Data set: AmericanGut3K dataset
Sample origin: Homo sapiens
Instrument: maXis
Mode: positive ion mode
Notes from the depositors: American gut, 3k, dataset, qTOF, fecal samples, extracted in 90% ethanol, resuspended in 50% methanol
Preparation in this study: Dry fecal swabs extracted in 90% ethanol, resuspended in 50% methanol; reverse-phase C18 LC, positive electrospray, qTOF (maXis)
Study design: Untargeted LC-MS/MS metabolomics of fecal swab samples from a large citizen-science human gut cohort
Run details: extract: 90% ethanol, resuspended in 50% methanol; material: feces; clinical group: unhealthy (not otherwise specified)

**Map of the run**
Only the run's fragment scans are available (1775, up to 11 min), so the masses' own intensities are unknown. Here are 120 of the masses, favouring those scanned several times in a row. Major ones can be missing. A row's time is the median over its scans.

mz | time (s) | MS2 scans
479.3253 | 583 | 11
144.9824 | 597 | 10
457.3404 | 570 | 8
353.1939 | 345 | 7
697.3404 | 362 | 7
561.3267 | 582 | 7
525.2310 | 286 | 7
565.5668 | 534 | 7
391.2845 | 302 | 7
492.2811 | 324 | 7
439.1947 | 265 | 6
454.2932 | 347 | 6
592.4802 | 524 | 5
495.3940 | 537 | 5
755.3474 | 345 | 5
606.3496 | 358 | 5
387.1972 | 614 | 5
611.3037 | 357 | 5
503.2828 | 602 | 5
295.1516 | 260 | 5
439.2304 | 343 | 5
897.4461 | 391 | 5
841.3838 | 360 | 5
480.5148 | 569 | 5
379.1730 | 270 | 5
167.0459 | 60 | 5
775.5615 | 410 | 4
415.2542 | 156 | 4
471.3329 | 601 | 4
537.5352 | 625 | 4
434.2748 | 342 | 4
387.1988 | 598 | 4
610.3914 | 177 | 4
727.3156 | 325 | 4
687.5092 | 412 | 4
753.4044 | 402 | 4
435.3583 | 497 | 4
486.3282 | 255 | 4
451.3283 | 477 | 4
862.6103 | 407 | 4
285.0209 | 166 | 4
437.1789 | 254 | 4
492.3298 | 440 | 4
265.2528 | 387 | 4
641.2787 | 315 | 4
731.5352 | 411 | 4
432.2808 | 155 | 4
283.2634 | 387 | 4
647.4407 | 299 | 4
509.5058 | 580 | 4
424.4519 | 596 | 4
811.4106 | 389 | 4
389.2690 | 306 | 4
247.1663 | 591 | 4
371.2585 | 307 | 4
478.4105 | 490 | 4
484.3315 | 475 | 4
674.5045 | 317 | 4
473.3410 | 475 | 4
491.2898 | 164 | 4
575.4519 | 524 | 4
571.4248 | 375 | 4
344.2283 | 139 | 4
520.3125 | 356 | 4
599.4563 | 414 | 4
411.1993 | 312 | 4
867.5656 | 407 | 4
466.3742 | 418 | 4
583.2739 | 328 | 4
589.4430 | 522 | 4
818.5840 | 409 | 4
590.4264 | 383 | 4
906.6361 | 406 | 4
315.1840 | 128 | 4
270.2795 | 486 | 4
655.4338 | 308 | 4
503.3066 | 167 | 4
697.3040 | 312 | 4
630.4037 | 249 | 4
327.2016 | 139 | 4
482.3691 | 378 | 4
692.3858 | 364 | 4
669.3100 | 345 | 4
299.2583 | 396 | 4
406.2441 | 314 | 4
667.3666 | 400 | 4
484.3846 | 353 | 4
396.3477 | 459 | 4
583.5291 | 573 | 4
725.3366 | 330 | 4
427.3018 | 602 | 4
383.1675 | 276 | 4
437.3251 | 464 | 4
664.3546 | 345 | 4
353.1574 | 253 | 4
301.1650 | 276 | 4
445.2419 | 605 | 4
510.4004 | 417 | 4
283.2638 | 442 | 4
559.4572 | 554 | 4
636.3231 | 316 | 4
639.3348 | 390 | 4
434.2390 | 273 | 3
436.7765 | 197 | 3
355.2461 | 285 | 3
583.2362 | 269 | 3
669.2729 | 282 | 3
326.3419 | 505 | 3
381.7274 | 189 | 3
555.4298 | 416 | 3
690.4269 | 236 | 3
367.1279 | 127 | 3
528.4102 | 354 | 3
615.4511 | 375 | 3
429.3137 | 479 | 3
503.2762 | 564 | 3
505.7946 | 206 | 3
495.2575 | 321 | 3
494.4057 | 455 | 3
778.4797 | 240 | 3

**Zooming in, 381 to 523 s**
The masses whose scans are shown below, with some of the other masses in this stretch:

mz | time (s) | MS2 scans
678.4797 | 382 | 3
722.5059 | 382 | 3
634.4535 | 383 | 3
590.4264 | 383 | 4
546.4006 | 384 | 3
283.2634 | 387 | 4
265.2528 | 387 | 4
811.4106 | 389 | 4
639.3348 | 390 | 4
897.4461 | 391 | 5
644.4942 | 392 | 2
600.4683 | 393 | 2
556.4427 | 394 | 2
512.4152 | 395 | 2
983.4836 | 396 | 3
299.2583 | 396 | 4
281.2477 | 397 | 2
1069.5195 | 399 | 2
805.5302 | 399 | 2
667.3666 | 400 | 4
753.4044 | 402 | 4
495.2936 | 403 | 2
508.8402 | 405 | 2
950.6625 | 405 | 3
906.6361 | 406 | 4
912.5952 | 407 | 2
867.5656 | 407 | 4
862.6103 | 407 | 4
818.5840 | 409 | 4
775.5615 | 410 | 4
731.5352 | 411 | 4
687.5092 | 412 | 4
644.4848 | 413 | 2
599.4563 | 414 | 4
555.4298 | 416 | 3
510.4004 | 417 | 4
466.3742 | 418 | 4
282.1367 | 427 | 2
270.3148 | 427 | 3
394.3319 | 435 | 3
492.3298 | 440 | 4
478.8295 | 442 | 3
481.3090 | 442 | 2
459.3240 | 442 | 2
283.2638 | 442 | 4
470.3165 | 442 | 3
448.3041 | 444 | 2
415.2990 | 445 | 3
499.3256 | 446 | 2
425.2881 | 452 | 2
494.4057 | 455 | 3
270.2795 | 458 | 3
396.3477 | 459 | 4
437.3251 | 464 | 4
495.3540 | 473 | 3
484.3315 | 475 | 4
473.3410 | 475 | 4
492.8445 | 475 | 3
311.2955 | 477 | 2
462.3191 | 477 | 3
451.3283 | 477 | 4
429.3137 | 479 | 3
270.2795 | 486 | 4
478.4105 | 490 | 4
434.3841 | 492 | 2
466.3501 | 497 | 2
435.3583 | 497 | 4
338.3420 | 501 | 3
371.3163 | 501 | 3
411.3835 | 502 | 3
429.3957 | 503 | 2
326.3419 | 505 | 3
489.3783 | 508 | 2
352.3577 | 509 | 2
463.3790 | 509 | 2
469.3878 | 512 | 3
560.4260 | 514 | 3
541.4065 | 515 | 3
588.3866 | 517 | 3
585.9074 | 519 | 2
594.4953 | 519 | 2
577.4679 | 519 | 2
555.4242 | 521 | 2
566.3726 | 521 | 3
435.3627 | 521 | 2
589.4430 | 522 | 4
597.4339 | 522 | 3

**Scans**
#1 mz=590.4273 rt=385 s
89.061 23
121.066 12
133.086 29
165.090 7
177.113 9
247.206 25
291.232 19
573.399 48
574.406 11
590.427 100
Ion C31H60NO9+, likely [M+NH4]+ of C31H56O9; structure open. Confidence 0.76.
Chance of each structure for C31H56O9 [M+NH4]+:
CCCCCCC(C)(C)c1ccc(OCCOCCOCCOCCOCCOCCOCCOCCO)cc1 (0.19)
CCCCCCCCCc1ccc(OCCOCCOCCOCCOCCOCCOCCOCCO)cc1 (0.18)
other (0.63)
Peak assignments:
165.090 C10H13O2+
247.206 C17H27O+
291.232 C19H31O2+
573.399 C31H57O9+ loss of NH3
590.427 C31H60NO9+ (precursor)

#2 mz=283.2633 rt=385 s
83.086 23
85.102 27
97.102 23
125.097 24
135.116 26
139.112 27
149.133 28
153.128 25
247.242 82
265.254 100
Ion formula C18H35O2+; adduct and structure open. Confidence 1.00.
Peak assignments:
83.086 C6H11+
85.102 C6H13+ loss of C12H22O2
97.102 C7H13+ loss of C11H22O2
125.097 C8H13O+ loss of C10H22O
135.116 C10H15+
139.112 C9H15O+ loss of C9H20O
149.133 C11H17+
153.128 C10H17O+ loss of C8H18O
247.242 C18H31+ loss of 2 H2O

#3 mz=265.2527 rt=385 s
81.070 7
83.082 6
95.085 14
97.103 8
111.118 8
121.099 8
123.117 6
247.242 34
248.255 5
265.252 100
Ion C18H33O+, likely [M+H-H2O]+ of C18H34O2; structure open. Confidence 0.88.
Peak assignments:
81.070 C6H9+ loss of C12H24O
95.085 C7H11+ loss of C11H22O
123.117 C9H15+ loss of C9H18O
247.242 C18H31+ loss of H2O
265.252 C18H33O+ (precursor)

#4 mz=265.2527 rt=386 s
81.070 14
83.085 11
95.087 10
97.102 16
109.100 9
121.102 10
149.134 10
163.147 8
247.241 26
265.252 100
Ion formula C18H33O+; adduct and structure open. This scan alone may not settle the call.

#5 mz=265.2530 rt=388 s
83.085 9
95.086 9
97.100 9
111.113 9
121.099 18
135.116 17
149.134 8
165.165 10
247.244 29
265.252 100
Ion formula C18H33O+; adduct and structure open.

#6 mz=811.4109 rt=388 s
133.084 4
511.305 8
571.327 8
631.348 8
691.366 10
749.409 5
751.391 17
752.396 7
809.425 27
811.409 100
Best ion formula, uncertain: C39H64NaO16+. Confidence 0.58.
Peak assignments:
511.305 C29H44NaO6+
631.348 C33H52NaO10+ loss of C6H12O6
749.409 C38H62NaO13+ loss of CH2O3
751.391 C39H59O14+
811.409 C39H64NaO16+ (precursor)

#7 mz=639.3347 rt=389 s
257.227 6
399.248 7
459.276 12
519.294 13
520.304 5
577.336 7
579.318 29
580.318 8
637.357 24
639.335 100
Best ion formula, uncertain: C31H52NaO12+. This scan alone may not settle the call. Confidence 0.79.
Peak assignments:
257.227 C19H29+
399.248 C23H36NaO4+
459.276 C20H43O11+ loss of C11H9NaO
520.304 C29H44O8+•
577.336 C30H50NaO9+ loss of CH2O3
579.318 C31H47O10+
580.318 C29H49NaO10+•
639.335 C31H52NaO12+ (precursor)

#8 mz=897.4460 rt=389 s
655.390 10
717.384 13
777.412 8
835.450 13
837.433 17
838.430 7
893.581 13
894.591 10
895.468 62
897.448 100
Best ion formula, uncertain: C43H70NaO18+. This scan alone may not settle the call.

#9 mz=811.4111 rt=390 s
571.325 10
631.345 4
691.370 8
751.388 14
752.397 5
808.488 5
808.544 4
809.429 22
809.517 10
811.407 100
Best ion formula, uncertain: C39H64NaO16+. This scan alone may not settle the call.

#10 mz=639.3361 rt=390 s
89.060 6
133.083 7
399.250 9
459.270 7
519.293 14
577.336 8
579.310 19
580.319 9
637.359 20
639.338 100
Best ion formula, uncertain: C31H52NaO12+. This scan alone may not settle the call. Confidence 0.77.
Peak assignments:
89.060 C4H9O2+
399.250 C23H36NaO4+
459.270 C25H40NaO6+ loss of C6H12O6
577.336 C30H50NaO9+ loss of CH2O3
579.310 C29H48NaO10+ loss of C2H4O2
580.319 C29H49NaO10+•
639.338 C31H52NaO12+ (precursor)

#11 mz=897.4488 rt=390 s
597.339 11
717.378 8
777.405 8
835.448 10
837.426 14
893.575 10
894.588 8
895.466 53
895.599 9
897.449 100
Best ion formula, uncertain: C43H70NaO18+. This scan alone may not settle the call.

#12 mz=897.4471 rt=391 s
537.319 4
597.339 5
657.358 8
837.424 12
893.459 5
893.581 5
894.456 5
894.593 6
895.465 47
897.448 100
Best ion formula, uncertain: C43H70NaO18+. This scan alone may not settle the call.

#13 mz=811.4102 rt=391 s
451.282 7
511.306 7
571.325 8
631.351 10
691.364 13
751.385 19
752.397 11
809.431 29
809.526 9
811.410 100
Best ion formula, uncertain: C39H64NaO16+. This scan alone may not settle the call. Confidence 0.81.
Peak assignments:
451.282 C27H40NaO4+
571.325 C31H48NaO8+
631.351 C28H55O15+ loss of C11H9NaO
751.385 C37H60NaO14+ loss of C2H4O2
811.410 C39H64NaO16+ (precursor)

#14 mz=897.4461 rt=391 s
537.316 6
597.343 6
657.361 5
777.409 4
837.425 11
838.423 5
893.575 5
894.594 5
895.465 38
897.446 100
Best ion formula, uncertain: C43H70NaO18+. This scan alone may not settle the call.

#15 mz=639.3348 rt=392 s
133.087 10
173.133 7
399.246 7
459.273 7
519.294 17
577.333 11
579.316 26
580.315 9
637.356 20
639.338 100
Best ion formula, uncertain: C31H52NaO12+. This scan alone may not settle the call. Confidence 0.79.
Peak assignments:
173.133 C13H17+
459.273 C25H40NaO6+ loss of C6H12O6
577.333 C30H50NaO9+ loss of CH2O3
639.338 C31H52NaO12+ (precursor)

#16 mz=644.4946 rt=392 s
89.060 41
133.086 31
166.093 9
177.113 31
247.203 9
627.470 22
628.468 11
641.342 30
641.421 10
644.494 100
Tentatively CCCCCCCCCCCCOCCOCCOCCOCCOCCOCCOCCOCCOCCOCCO or a related isomer (C32H66O11, [M+NH4]+).

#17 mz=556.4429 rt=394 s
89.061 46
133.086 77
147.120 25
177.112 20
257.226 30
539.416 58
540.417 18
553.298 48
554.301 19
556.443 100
Ion C28H62NO9+, likely [M+NH4]+ of C28H58O9; structure open.

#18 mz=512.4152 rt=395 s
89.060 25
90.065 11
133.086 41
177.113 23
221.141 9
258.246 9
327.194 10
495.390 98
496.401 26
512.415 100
Ion C26H58NO8+, likely [M+NH4]+ of C26H54O8; structure open. Confidence 0.75.
Chance of each structure for C26H54O8 [M+NH4]+:
Dodecylheptaglycol, CCCCCCCCCCCCOCCOCCOCCOCCOCCOCCOCCO (0.38)
other (0.62)
Peak assignments:
89.060 C4H9O2+
495.390 C26H55O8+ loss of NH3
512.415 C26H58NO8+ (precursor)

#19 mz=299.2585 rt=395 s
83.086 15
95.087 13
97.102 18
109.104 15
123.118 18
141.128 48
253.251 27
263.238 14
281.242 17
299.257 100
Ion formula C18H35O3+; adduct and structure open. This scan alone may not settle the call. Confidence 0.98.
Chance of each structure for C18H34O3 [M+H]+:
FA 18:1+1O, CCCCCCCCC1OC1CCCCCCCC(=O)O (0.10)
10-Oxooctadecanoic acid, CCCCCCCCC(=O)CCCCCCCCC(=O)O (0.08)
other (0.82)
Peak assignments:
83.086 C6H11+
97.102 C7H13+
141.128 C9H17O+ loss of C9H18O2
253.251 C17H33O+ loss of CH2O2
263.238 C18H31O+ loss of 2 H2O
299.257 C18H35O3+ (precursor)

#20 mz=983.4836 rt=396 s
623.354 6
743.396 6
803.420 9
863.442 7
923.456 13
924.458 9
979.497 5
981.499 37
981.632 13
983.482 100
Best ion formula, uncertain: C47H76NaO20+. This scan alone may not settle the call.

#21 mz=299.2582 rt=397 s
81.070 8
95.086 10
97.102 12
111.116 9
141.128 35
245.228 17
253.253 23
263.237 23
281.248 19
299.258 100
Ion C18H35O3+, likely [M+H]+ of C18H34O3; structure open. Confidence 0.88.
Chance of each structure for C18H34O3 [M+H]+:
10-Oxooctadecanoic acid, CCCCCCCCC(=O)CCCCCCCCC(=O)O (0.26)
FA 18:1+1O, CCCCCCCCC1OC1CCCCCCCC(=O)O (0.05)
other (0.69)
Peak assignments:
81.070 C6H9+
95.086 C7H11+
97.102 C7H13+
111.116 C8H15+ loss of C10H20O3
253.253 C17H33O+ loss of CH2O2
263.237 C18H31O+ loss of 2 H2O
281.248 C18H33O2+ loss of H2O
299.258 C18H35O3+ (precursor)

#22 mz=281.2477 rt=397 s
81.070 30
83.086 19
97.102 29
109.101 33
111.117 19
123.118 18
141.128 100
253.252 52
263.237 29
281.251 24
Elutes with scan 21, and together they fit one molecule, C18H34O3, as [M+H]+ there and [M+H-H2O]+ here. That would make the ion C18H33O2+.
Peak assignments:
81.070 C6H9+
83.086 C6H11+ loss of C12H22O2
97.102 C7H13+ loss of C11H20O2
109.101 C8H13+ loss of C10H20O2
111.117 C8H15+ loss of C10H18O2
123.118 C9H15+ loss of C9H18O2
253.252 C17H33O+ loss of CO
263.237 C18H31O+ loss of H2O

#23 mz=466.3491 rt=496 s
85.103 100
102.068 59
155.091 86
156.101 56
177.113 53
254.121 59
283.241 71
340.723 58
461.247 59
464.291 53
Best ion formula, uncertain: C27H48NO5+. This scan alone may not settle the call.

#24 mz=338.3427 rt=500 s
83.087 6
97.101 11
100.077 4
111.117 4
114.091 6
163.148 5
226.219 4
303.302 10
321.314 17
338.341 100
A weak lead: FA 22:1 amide, C22H43NO, [M+H]+. Confidence 0.61.
Peak assignments:
97.101 C7H13+
111.117 C8H15+
114.091 C6H12NO+
163.148 C12H19+
303.302 C22H39+ loss of H2O + NH3
321.314 C22H41O+ loss of NH3
338.341 C22H44NO+ (precursor)

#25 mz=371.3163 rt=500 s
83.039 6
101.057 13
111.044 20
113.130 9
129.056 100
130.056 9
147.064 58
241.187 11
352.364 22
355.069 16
Ion formula C22H43O4+; adduct and structure open. This scan alone may not settle the call.

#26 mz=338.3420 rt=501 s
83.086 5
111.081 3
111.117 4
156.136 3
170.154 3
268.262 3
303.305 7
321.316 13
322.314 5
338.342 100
Probably FA 22:1 amide, C22H43NO, as [M+H]+. Confidence 0.90.
Peak assignments:
83.086 C6H11+
111.081 C7H11O+
111.117 C8H15+
170.154 C10H20NO+ loss of C12H24
268.262 C17H34NO+ loss of C5H10
303.305 C22H39+ loss of H2O + NH3
321.316 C22H41O+ loss of NH3
338.342 C22H44NO+ (precursor)

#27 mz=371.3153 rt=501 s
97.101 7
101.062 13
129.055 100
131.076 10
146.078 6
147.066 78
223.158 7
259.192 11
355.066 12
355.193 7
Ion formula C22H43O4+; adduct and structure open. This scan alone may not settle the call. Confidence 0.97.
Peak assignments:
97.101 C7H13+
129.055 C6H9O3+
147.066 C6H11O4+

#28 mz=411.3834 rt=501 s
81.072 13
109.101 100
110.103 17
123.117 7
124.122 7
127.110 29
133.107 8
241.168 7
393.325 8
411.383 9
Ion formula C26H51O3+; adduct and structure open. This scan alone may not settle the call. Confidence 0.96.
Chance of each structure for C26H50O3 [M+H]+:
4-(oxolan-2-yl)butan-2-yl octadecanoate, CCCCCCCCCCCCCCCCCC(=O)OC(C)CCC1CCCO1 (0.13)
6-(oxiran-2-yl)hexyl octadecanoate, CCCCCCCCCCCCCCCCCC(=O)OCCCCCCC1CO1 (0.04)
other (0.83)
Peak assignments:
109.101 C8H13+
123.117 C9H15+
411.383 C26H51O3+ (precursor)

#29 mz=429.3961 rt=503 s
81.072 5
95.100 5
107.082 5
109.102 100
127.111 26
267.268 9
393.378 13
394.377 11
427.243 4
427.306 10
Best ion formula, uncertain: C26H53O4+. This scan alone may not settle the call. Confidence 0.89.
Peak assignments:
109.102 C8H13+
127.111 C8H15O+
267.268 C18H35O+ loss of C8H18O3

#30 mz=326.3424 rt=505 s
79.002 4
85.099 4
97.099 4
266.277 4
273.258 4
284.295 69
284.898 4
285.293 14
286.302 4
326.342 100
Ion formula C21H44NO+; adduct and structure open. This scan alone may not settle the call. Confidence 0.91.
Chance of each structure for C21H43NO [M+H]+:
N-propan-2-yloctadecanamide, CCCCCCCCCCCCCCCCCC(=O)NC(C)C (0.10)
16-methyl-N-propan-2-ylheptadecanamide, CC(C)CCCCCCCCCCCCCCC(=O)NC(C)C (0.05)
other (0.85)
Peak assignments:
284.295 C18H38NO+ loss of C3H6
326.342 C21H44NO+ (precursor)

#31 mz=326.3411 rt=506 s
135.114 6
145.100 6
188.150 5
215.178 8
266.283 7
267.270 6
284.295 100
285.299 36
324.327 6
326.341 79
Best ion formula, uncertain: C21H44NO+. Confidence 0.89.
Chance of each structure for C21H43NO [M+H]+:
N-propan-2-yloctadecanamide, CCCCCCCCCCCCCCCCCC(=O)NC(C)C (0.13)
16-methyl-N-propan-2-ylheptadecanamide, CC(C)CCCCCCCCCCCCCCC(=O)NC(C)C (0.05)
other (0.82)
Peak assignments:
266.283 C18H36N+ loss of C3H8O
284.295 C18H38NO+ loss of C3H6
326.341 C21H44NO+ (precursor)

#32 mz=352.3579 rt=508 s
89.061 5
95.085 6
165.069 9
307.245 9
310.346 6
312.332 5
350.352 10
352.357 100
Best ion formula, uncertain: C23H46NO+. This scan alone may not settle the call.

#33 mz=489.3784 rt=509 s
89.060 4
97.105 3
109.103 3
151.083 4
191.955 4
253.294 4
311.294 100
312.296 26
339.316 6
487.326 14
Ion formula C27H53O7+; adduct and structure open. This scan alone may not settle the call. Confidence 0.95.
Peak assignments:
311.294 C20H39O2+ loss of C7H14O5

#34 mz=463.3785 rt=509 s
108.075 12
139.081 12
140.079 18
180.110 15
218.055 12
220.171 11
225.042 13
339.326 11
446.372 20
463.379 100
Ion formula C29H51O4+; adduct and structure open. This scan alone may not settle the call.

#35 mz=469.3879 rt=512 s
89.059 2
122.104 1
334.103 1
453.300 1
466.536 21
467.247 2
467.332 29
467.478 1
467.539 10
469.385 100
Best ion formula, uncertain: C26H54NaO5+. This ion alone may not settle the call.

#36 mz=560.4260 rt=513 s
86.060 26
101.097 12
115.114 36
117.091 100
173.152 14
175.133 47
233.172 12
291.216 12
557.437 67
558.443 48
Fragments with one fitting formula: 117.091 C6H13O2+, 101.097 C6H13O+, 86.060 C4H8NO+. Formula: undetermined. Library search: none.

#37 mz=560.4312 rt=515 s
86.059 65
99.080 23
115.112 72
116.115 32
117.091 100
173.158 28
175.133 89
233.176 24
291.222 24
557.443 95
Best ion formula, uncertain: C34H58NO5+. Confidence 0.60.
Peak assignments:
86.059 C4H8NO+
99.080 C6H11O+
115.112 C7H15O+
117.091 C6H13O2+
175.133 C9H19O3+
233.176 C15H23NO+•

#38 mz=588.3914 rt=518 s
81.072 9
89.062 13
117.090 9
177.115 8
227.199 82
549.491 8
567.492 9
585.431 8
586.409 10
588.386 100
Formula: undetermined. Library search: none.

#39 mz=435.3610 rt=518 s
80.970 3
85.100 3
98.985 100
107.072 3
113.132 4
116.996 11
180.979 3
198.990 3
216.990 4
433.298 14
Tentatively Tris(2-ethylhexyl)phosphate, CCCCC(CC)COP(=O)(OCC(CC)CCCC)OCC(CC)CCCC or a related isomer (C24H51O4P, [M+H]+). This scan alone may not settle the call. Confidence 0.51.
Chance of each structure for C24H51O4P [M+H]+:
Tris(2-ethylhexyl)phosphate, CCCCC(CC)COP(=O)(OCC(CC)CCCC)OCC(CC)CCCC (0.31)
trioctyl phosphate, CCCCCCCCOP(=O)(OCCCCCCCC)OCCCCCCCC (0.04)
didodecyl hydrogen phosphate, CCCCCCCCCCCCOP(=O)(O)OCCCCCCCCCCCC (0.03)
other (0.62)
Peak assignments:
98.985 H4O4P+
113.132 C8H17+

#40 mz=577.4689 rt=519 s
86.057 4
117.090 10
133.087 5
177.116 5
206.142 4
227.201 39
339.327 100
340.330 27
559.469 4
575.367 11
Best ion formula, uncertain: C32H65O8+. This scan alone may not settle the call.

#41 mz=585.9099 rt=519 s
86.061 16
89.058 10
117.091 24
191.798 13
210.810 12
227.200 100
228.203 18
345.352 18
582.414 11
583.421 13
Fragments with one fitting formula: 86.061 C4H8NO+. Formula: undetermined. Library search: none.

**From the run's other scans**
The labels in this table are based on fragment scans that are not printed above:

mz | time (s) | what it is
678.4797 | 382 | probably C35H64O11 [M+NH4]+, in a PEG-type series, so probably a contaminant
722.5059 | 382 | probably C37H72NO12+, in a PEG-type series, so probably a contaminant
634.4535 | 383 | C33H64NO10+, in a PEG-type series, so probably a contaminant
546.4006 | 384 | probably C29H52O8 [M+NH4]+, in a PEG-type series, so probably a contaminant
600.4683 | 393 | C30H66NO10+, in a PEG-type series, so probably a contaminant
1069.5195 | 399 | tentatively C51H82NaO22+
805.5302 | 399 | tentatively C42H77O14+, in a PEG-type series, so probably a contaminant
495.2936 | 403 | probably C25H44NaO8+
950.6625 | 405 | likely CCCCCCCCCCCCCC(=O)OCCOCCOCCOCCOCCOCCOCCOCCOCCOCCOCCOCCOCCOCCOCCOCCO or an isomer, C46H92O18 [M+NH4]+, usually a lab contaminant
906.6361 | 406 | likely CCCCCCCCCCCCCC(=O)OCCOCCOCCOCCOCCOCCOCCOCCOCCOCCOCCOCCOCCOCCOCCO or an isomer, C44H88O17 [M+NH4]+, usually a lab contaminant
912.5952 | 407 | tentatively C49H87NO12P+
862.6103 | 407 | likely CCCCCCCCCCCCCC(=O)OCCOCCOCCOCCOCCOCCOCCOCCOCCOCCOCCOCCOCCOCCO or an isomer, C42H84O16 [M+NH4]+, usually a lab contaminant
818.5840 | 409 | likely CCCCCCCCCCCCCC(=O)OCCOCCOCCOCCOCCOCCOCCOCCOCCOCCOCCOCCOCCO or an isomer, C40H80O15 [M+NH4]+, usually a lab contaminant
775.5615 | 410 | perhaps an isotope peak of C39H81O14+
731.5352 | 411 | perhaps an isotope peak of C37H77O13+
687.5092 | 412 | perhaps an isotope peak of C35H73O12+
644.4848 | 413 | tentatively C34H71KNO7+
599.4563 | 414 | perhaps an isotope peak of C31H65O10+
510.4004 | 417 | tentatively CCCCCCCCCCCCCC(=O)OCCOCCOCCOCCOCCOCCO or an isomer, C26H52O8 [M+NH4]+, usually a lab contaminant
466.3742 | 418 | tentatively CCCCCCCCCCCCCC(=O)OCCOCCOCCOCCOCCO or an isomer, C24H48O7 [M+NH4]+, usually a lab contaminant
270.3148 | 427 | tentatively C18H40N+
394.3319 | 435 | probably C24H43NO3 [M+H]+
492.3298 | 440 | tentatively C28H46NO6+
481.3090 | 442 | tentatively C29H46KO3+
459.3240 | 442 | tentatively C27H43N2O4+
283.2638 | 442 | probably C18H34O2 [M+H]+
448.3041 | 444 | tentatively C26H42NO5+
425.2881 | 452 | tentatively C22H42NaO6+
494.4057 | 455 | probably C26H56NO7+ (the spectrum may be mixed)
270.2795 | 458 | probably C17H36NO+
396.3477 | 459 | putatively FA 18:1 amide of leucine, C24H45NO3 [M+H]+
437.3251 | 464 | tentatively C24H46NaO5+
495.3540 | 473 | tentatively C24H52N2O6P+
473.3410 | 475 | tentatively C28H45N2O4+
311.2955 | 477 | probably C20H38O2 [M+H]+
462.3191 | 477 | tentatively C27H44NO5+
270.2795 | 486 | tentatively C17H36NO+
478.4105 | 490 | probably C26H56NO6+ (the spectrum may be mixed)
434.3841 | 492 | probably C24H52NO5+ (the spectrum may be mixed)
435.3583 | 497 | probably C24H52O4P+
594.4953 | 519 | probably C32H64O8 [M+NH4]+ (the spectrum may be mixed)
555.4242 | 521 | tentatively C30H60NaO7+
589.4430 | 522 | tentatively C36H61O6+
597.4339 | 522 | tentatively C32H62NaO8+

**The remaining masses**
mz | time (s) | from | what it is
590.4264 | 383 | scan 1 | probably C31H56O9 [M+NH4]+, in a PEG-type series, so probably a contaminant
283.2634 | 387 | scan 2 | C18H35O2+
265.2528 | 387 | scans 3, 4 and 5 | probably C18H34O2 [M+H-H2O]+
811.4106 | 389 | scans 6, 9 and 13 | tentatively C39H64NaO16+
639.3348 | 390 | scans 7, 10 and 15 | tentatively C31H52NaO12+
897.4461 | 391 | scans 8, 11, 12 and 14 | tentatively C43H70NaO18+
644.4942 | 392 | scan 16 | tentatively CCCCCCCCCCCCOCCOCCOCCOCCOCCOCCOCCOCCOCCOCCO or an isomer, C32H66O11 [M+NH4]+, usually a lab contaminant
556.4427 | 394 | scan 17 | probably C28H58O9 [M+NH4]+, in a PEG-type series, so probably a contaminant
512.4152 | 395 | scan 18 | probably C26H54O8 [M+NH4]+, in a PEG-type series, so probably a contaminant
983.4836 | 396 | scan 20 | tentatively C47H76NaO20+
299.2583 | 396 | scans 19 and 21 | probably C18H34O3 [M+H]+
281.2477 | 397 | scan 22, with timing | probably [M+H-H2O]+ of the molecule that gives 299.2583 (C18H34O3)
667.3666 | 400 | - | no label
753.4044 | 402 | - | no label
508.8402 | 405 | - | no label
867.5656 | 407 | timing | probably [M+Na]+ of the molecule that gives 862.6103 (C42H84O16), usually a lab contaminant
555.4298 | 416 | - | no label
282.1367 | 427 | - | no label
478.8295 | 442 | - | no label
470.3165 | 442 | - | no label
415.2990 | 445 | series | probably an ethoxylated polymer, in a series with steps of C2H4O
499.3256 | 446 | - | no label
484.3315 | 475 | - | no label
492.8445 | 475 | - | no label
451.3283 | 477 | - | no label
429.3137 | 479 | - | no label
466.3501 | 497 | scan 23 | tentatively C27H48NO5+
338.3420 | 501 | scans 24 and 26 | likely FA 22:1 amide, C22H43NO [M+H]+, usually a lab contaminant
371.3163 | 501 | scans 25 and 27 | probably C22H43O4+
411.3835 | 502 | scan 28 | probably C26H51O3+
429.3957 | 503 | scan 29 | tentatively C26H53O4+
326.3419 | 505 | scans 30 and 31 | probably C21H44NO+
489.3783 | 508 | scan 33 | probably C27H53O7+
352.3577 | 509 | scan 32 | tentatively C23H46NO+
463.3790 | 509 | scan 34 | probably C29H51O4+
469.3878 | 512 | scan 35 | tentatively C26H54NaO5+
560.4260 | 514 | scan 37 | tentatively C34H58NO5+
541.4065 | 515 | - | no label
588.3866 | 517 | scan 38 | no label
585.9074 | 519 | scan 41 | no label
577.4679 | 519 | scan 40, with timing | probably [M+H]+ of the molecule that gives 594.4953 (C32H64O8)
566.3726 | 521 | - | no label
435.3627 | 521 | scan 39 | tentatively Tris(2-ethylhexyl)phosphate or an isomer, C24H51O4P [M+H]+, usually a lab contaminant

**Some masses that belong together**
- At 396 s, 2 masses probably come from one molecule, C18H34O3: 299.2583 [M+H]+ and 281.2477 [M+H-H2O]+.
- At 407 s, 2 masses probably come from one molecule, likely CCCCCCCCCCCCCC(=O)OCCOCCOCCOCCOCCOCCOCCOCCOCCOCCOCCOCCOCCOCCO or an isomer (C42H84O16), usually a lab contaminant: 862.6103 [M+NH4]+ and 867.5656 [M+Na]+.
- At 519 s, 2 masses probably come from one molecule, C32H64O8: 594.4953 [M+NH4]+ and 577.4679 [M+H]+.